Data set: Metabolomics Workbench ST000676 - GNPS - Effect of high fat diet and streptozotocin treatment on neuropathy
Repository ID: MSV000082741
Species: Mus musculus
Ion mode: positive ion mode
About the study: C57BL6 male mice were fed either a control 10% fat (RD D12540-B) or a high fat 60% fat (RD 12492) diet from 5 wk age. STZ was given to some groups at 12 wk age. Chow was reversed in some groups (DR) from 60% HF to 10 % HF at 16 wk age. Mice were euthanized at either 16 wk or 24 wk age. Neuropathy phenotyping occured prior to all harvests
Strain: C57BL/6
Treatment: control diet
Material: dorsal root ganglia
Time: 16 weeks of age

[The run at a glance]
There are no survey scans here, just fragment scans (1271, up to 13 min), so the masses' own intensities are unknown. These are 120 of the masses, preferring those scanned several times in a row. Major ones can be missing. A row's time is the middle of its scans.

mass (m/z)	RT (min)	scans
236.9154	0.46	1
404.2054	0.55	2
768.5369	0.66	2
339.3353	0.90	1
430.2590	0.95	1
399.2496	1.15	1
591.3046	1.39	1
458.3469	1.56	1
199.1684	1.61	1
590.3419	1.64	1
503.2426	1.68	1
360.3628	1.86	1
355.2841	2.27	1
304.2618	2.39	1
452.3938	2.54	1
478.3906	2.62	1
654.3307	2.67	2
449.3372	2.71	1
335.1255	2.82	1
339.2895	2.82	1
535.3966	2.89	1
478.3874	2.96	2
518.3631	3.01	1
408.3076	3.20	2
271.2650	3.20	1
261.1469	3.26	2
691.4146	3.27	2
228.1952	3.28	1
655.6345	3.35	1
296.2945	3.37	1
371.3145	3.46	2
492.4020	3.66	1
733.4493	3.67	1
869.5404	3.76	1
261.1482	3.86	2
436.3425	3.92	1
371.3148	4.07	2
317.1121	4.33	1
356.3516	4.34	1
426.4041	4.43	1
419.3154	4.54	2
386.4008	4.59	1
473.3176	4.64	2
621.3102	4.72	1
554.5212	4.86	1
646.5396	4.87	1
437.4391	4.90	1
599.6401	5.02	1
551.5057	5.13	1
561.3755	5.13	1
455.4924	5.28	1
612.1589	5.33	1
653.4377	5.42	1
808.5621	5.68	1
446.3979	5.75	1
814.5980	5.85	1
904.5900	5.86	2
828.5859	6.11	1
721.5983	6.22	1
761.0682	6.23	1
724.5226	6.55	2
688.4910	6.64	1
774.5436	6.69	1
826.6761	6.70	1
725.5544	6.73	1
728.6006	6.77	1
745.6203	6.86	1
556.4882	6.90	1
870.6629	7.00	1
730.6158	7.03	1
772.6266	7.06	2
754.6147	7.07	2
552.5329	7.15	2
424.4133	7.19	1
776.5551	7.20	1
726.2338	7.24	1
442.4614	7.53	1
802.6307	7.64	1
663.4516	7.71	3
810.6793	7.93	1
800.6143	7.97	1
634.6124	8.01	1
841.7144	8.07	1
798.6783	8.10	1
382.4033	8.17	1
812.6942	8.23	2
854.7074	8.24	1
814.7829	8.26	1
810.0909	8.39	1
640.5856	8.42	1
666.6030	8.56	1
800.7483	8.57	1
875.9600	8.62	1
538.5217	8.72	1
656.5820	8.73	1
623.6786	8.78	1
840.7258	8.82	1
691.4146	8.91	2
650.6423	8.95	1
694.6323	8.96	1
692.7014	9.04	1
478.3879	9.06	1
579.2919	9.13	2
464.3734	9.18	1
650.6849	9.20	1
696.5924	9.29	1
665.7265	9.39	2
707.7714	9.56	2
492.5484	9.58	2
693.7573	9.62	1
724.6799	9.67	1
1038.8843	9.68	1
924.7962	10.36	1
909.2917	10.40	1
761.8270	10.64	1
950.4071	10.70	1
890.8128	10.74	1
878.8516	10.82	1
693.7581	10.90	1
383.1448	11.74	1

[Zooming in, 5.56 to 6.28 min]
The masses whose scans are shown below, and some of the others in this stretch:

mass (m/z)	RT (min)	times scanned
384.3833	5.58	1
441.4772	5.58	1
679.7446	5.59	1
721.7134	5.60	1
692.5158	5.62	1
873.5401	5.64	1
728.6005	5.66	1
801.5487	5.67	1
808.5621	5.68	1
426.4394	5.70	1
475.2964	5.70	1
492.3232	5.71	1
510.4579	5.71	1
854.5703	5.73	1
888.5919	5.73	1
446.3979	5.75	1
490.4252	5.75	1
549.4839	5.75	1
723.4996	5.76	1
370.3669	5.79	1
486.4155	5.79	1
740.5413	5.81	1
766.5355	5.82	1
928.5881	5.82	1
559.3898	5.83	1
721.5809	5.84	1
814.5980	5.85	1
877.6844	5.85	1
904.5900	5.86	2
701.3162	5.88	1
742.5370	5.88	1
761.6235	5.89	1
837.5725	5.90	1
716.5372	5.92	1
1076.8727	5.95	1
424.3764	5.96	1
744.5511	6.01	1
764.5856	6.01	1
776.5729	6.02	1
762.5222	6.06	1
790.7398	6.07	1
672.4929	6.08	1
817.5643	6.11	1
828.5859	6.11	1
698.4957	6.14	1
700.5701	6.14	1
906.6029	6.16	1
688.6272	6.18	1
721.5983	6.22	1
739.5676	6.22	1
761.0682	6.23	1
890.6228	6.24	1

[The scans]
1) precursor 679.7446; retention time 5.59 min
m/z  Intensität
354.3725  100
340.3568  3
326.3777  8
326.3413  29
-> Tentative formulas, best first: C45H95N2O+ 0.26. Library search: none.

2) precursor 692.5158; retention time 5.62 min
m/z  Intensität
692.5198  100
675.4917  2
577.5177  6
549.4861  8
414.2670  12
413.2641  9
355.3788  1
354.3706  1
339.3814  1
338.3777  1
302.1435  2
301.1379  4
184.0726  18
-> Composition C37H75NO8P+; not identified further. (p = 0.92). Likely class: Glycerophospholipids.
Annotated peaks: 692.5198 C37H75NO8P+ precursor; 675.4917 C37H72O8P+; 549.4861 C35H65O4+; 413.2641 C19H42O7P+; 354.3706 C23H48NO+; 338.3777 C23H48N+; 184.0726 C5H15NO4P+

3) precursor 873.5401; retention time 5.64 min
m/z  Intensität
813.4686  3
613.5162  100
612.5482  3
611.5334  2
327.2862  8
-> [M+H]+ of PI 37:4, C46H81O13P. (p = 0.99).
Annotated peaks: 613.5162 C40H69O4+

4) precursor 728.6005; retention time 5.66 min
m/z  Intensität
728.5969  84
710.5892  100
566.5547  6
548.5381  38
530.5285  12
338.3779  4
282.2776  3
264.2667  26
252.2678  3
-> Composition C42H82NO8+; not identified further. (p = 1.00). Likely class: Sphingolipids.
Annotated peaks: 728.5969 C42H82NO8+ precursor; 710.5892 C42H80NO7+; 548.5381 C36H70NO2+; 530.5285 C36H68NO+; 338.3779 C23H48N+; 264.2667 C18H34N+

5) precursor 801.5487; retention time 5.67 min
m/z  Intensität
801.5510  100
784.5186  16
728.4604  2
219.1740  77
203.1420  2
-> Tentatively Irganox 3114, CC(C)(C)c1cc(Cn2c(=O)n(Cc3cc(C(C)(C)C)c(O)c(C(C)(C)C)c3)c(=O)n(Cc3cc(C(C)(C)C)c(O)c(C(C)(C)C)c3)c2=O)cc(C(C)(C)C)c1O (C48H69N3O6, [M+NH4]+). (p = 0.65).
Structure candidates for C48H69N3O6 [M+NH4]+, most likely first: Irganox 3114, CC(C)(C)c1cc(Cn2c(=O)n(Cc3cc(C(C)(C)C)c(O)c(C(C)(C)C)c3)c(=O)n(Cc3cc(C(C)(C)C)c(O)c(C(C)(C)C)c3)c2=O)cc(C(C)(C)C)c1O (0.65); something else (0.35)
Annotated peaks: 801.5510 C48H73N4O6+ precursor; 219.1740 C15H23O+

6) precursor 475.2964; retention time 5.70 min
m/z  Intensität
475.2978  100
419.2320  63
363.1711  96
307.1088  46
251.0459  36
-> Tentatively bis(2,4-ditert-butylphenyl) hydrogen phosphate, CC(C)(C)c1ccc(OP(=O)(O)Oc2ccc(C(C)(C)C)cc2C(C)(C)C)c(C(C)(C)C)c1 (C28H43O4P, [M+H]+). (p = 0.59). Likely class: Organic phosphoric acids and derivatives.
Structure candidates for C28H43O4P [M+H]+, most likely first: bis(2,4-ditert-butylphenyl) hydrogen phosphate, CC(C)(C)c1ccc(OP(=O)(O)Oc2ccc(C(C)(C)C)cc2C(C)(C)C)c(C(C)(C)C)c1 (0.59); something else (0.41)
Annotated peaks: 475.2978 C28H44O4P+ precursor; 419.2320 C24H36O4P+; 363.1711 C20H28O4P+; 307.1088 C16H20O4P+; 251.0459 C12H12O4P+

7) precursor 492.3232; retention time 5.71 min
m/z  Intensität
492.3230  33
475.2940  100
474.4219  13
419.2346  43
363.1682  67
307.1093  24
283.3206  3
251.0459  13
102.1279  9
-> Elutes with scan 6, and the two masses fit one molecule, C28H43O4P, as [M+H]+ there and [M+NH4]+ here. Tentatively bis(2,4-ditert-butylphenyl) hydrogen phosphate, CC(C)(C)c1ccc(OP(=O)(O)Oc2ccc(C(C)(C)C)cc2C(C)(C)C)c(C(C)(C)C)c1 (C28H43O4P, [M+NH4]+). (p = 0.63). Likely class: Organic phosphoric acids and derivatives.
Structure candidates for C28H43O4P [M+NH4]+, most likely first: bis(2,4-ditert-butylphenyl) hydrogen phosphate, CC(C)(C)c1ccc(OP(=O)(O)Oc2ccc(C(C)(C)C)cc2C(C)(C)C)c(C(C)(C)C)c1 (0.63); something else (0.37)
Annotated peaks: 492.3230 C28H47NO4P+ precursor; 475.2940 C28H44O4P+; 419.2346 C24H36O4P+; 307.1093 C16H20O4P+; 251.0459 C12H12O4P+

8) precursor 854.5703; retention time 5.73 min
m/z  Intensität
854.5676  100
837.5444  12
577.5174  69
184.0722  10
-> Tentatively the lipid PI 34:1 (C43H81O13P, [M+NH4]+). (p = 0.58).
Annotated peaks: 854.5676 C43H85NO13P+ precursor; 837.5444 C43H82O13P+; 577.5174 C37H69O4+; 184.0722 C5H15NO4P+

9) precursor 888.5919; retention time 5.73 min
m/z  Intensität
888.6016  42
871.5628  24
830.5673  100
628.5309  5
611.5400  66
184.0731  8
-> Likely formula C47H83O12P ([M+NH4]+, ion C47H87NO12P+). This scan alone may not settle the call. (p = 0.76).
Annotated peaks: 888.6016 C47H87NO12P+ precursor; 871.5628 C47H84O12P+; 830.5673 C45H83O11P+•; 628.5309 C40H70NO4+; 611.5400 C41H71O3+; 184.0731 C5H15NO4P+

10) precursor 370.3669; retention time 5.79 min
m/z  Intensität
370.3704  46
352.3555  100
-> Composition C23H48NO2+; not identified further. (p = 0.98).
Annotated peaks: 370.3704 C23H48NO2+ precursor; 352.3555 C23H46NO+

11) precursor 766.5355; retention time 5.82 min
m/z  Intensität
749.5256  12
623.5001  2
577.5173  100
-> Ion formula probably C41H78NNaO8P+.

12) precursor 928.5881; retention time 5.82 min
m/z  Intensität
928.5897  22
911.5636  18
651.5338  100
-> Tentatively the lipid PI 40:6 (C49H83O13P, [M+NH4]+). (p = 0.58).
Annotated peaks: 928.5897 C49H87NO13P+ precursor; 911.5636 C49H84O13P+

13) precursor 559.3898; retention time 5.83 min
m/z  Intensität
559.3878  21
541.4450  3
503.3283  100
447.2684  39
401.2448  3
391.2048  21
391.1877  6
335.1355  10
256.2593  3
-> Likely formula C34H55O4P ([M+H]+, ion C34H56O4P+). (p = 0.78).
Annotated peaks: 559.3878 C34H56O4P+ precursor; 503.3283 C30H48O4P+; 447.2684 C26H40O4P+; 391.2048 C22H32O4P+

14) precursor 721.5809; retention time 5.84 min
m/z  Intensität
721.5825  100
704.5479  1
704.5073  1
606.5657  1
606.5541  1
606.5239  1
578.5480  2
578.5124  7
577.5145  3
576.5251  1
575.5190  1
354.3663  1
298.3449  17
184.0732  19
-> Tentative formulas, best first: C39H82N2O7P+ 0.20. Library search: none.

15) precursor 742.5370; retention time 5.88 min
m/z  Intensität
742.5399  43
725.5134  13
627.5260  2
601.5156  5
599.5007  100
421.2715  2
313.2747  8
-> [M+NH4]+ of C41H73O8P; a weak lead is CCCCCC=CCC=CCC=CCC=CCCCC(=O)OC(COC(=O)CCCCCCCCCCCCCCC)COP(=O)(O)OCC or something close to it. (p = 0.52). Likely class: Glycerophospholipids.
Annotated peaks: 742.5399 C41H77NO8P+ precursor; 725.5134 C41H74O8P+; 601.5156 C39H69O4+; 599.5007 C39H67O4+; 313.2747 C19H37O3+

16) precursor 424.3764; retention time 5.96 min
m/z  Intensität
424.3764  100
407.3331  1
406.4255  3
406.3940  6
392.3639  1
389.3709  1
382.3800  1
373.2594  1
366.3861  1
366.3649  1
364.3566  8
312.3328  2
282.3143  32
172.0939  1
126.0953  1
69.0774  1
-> Mass differences fit C2H4O2 to 364.3566. Tentative formulas, best first: C26H50NO3+ 0.30. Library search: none.

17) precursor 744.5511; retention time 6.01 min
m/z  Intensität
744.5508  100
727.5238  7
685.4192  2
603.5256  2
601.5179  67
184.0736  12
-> Ion formula probably C41H79NO8P+. (p = 0.77). Likely class: Glycerophospholipids.
Annotated peaks: 744.5508 C41H79NO8P+ precursor; 727.5238 C41H76O8P+; 601.5179 C39H69O4+; 184.0736 C5H15NO4P+

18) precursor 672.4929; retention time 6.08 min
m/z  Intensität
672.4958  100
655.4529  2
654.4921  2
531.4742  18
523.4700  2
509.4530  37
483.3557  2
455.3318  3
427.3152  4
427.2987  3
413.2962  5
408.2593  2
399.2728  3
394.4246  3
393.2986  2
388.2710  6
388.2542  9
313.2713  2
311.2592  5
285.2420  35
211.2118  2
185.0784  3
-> Composition C37H71NO7P+; not identified further. This scan alone may not settle the call. (p = 0.94).
Annotated peaks: 672.4958 C37H71NO7P+ precursor; 531.4742 C35H63O3+; 523.4700 C33H63O4+; 509.4530 C32H61O4+; 427.3152 C21H48O6P+; 427.2987 C24H44O4P+; 393.2986 C24H41O4+; 313.2713 C19H37O3+; 311.2592 C19H35O3+; 285.2420 C17H33O3+

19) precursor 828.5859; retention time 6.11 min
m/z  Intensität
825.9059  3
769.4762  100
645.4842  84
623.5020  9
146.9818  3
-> Ion formula probably C44H88KNO8P+. This ion alone may not settle the call.

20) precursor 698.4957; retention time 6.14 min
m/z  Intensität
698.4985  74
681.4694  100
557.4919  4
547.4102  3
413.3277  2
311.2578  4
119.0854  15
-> Mass differences fit NH3 to 681.4694. Tentative formulas, best first: C42H68NO7+ 0.77. If C42H68NO7+: peaks explained: 681.4694 C42H65O7+, 557.4919 C37H65O3+, 311.2578 C19H35O3+, 119.0854 C9H11+. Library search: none.

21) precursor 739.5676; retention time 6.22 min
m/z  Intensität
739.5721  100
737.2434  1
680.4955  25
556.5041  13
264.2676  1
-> Likely formula C40H81N2O6P ([M+Na]+, ion C40H81N2NaO6P+). (p = 0.87).
Annotated peaks: 739.5721 C40H81N2NaO6P+ precursor; 680.4955 C37H72NNaO6P+; 556.5041 C35H67NNaO2+

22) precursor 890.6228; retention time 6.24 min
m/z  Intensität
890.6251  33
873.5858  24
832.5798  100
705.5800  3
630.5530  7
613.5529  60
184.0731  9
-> Ion formula probably C48H90NO11S+. What was isolated is the M+2 isotope of that ion.

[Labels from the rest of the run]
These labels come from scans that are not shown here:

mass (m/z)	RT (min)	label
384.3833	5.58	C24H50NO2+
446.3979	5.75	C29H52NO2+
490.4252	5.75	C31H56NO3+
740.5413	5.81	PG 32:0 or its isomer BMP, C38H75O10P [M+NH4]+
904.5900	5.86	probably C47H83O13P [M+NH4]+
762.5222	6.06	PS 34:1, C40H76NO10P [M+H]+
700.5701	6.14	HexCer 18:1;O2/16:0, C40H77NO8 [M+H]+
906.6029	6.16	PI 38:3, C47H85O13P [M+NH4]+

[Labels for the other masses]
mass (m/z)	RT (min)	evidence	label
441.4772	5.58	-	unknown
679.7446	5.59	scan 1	unknown
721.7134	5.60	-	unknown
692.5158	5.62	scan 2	C37H75NO8P+
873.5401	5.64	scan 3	PI 37:4, C46H81O13P [M+H]+
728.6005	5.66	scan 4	C42H82NO8+
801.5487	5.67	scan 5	tentatively Irganox 3114, C48H69N3O6 [M+NH4]+, usually a lab contaminant
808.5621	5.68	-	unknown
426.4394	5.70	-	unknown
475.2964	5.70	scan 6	tentatively bis(2,4-ditert-butylphenyl) hydrogen phosphate, C28H43O4P [M+H]+, usually a lab contaminant
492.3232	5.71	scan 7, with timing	probably [M+NH4]+ of the molecule that gives 475.2964 (C28H43O4P), usually a lab contaminant
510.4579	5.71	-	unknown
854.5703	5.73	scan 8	tentatively PI 34:1, C43H81O13P [M+NH4]+
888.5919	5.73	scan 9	probably C47H83O12P [M+NH4]+
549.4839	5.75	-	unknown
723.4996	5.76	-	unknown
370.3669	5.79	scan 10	C23H48NO2+
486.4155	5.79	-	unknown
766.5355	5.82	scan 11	tentatively C41H78NNaO8P+
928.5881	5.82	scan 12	tentatively PI 40:6, C49H83O13P [M+NH4]+
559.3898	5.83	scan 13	probably C34H55O4P [M+H]+
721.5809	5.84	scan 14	unknown
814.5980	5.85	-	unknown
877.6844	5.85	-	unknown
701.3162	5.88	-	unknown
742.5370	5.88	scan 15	tentatively CCCCCC=CCC=CCC=CCC=CCCCC(=O)OC(COC(=O)CCCCCCCCCCCCCCC)COP(=O)(O)OCC or an isomer, C41H73O8P [M+NH4]+
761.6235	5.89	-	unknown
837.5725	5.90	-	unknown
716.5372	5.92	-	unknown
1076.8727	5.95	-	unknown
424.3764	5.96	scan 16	unknown
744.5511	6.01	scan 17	tentatively C41H79NO8P+
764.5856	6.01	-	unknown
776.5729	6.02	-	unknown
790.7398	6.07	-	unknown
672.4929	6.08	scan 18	probably C37H71NO7P+
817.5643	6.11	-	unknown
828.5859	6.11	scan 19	tentatively C44H88KNO8P+
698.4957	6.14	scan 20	unknown
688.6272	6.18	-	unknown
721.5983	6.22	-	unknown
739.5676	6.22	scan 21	probably C40H81N2O6P [M+Na]+
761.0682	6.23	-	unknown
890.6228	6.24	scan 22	perhaps an isotope peak of C48H90NO11S+

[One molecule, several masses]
- At 5.70 min, 2 masses probably come from one molecule, tentatively bis(2,4-ditert-butylphenyl) hydrogen phosphate (C28H43O4P), usually a lab contaminant: 475.2964 [M+H]+ and 492.3232 [M+NH4]+.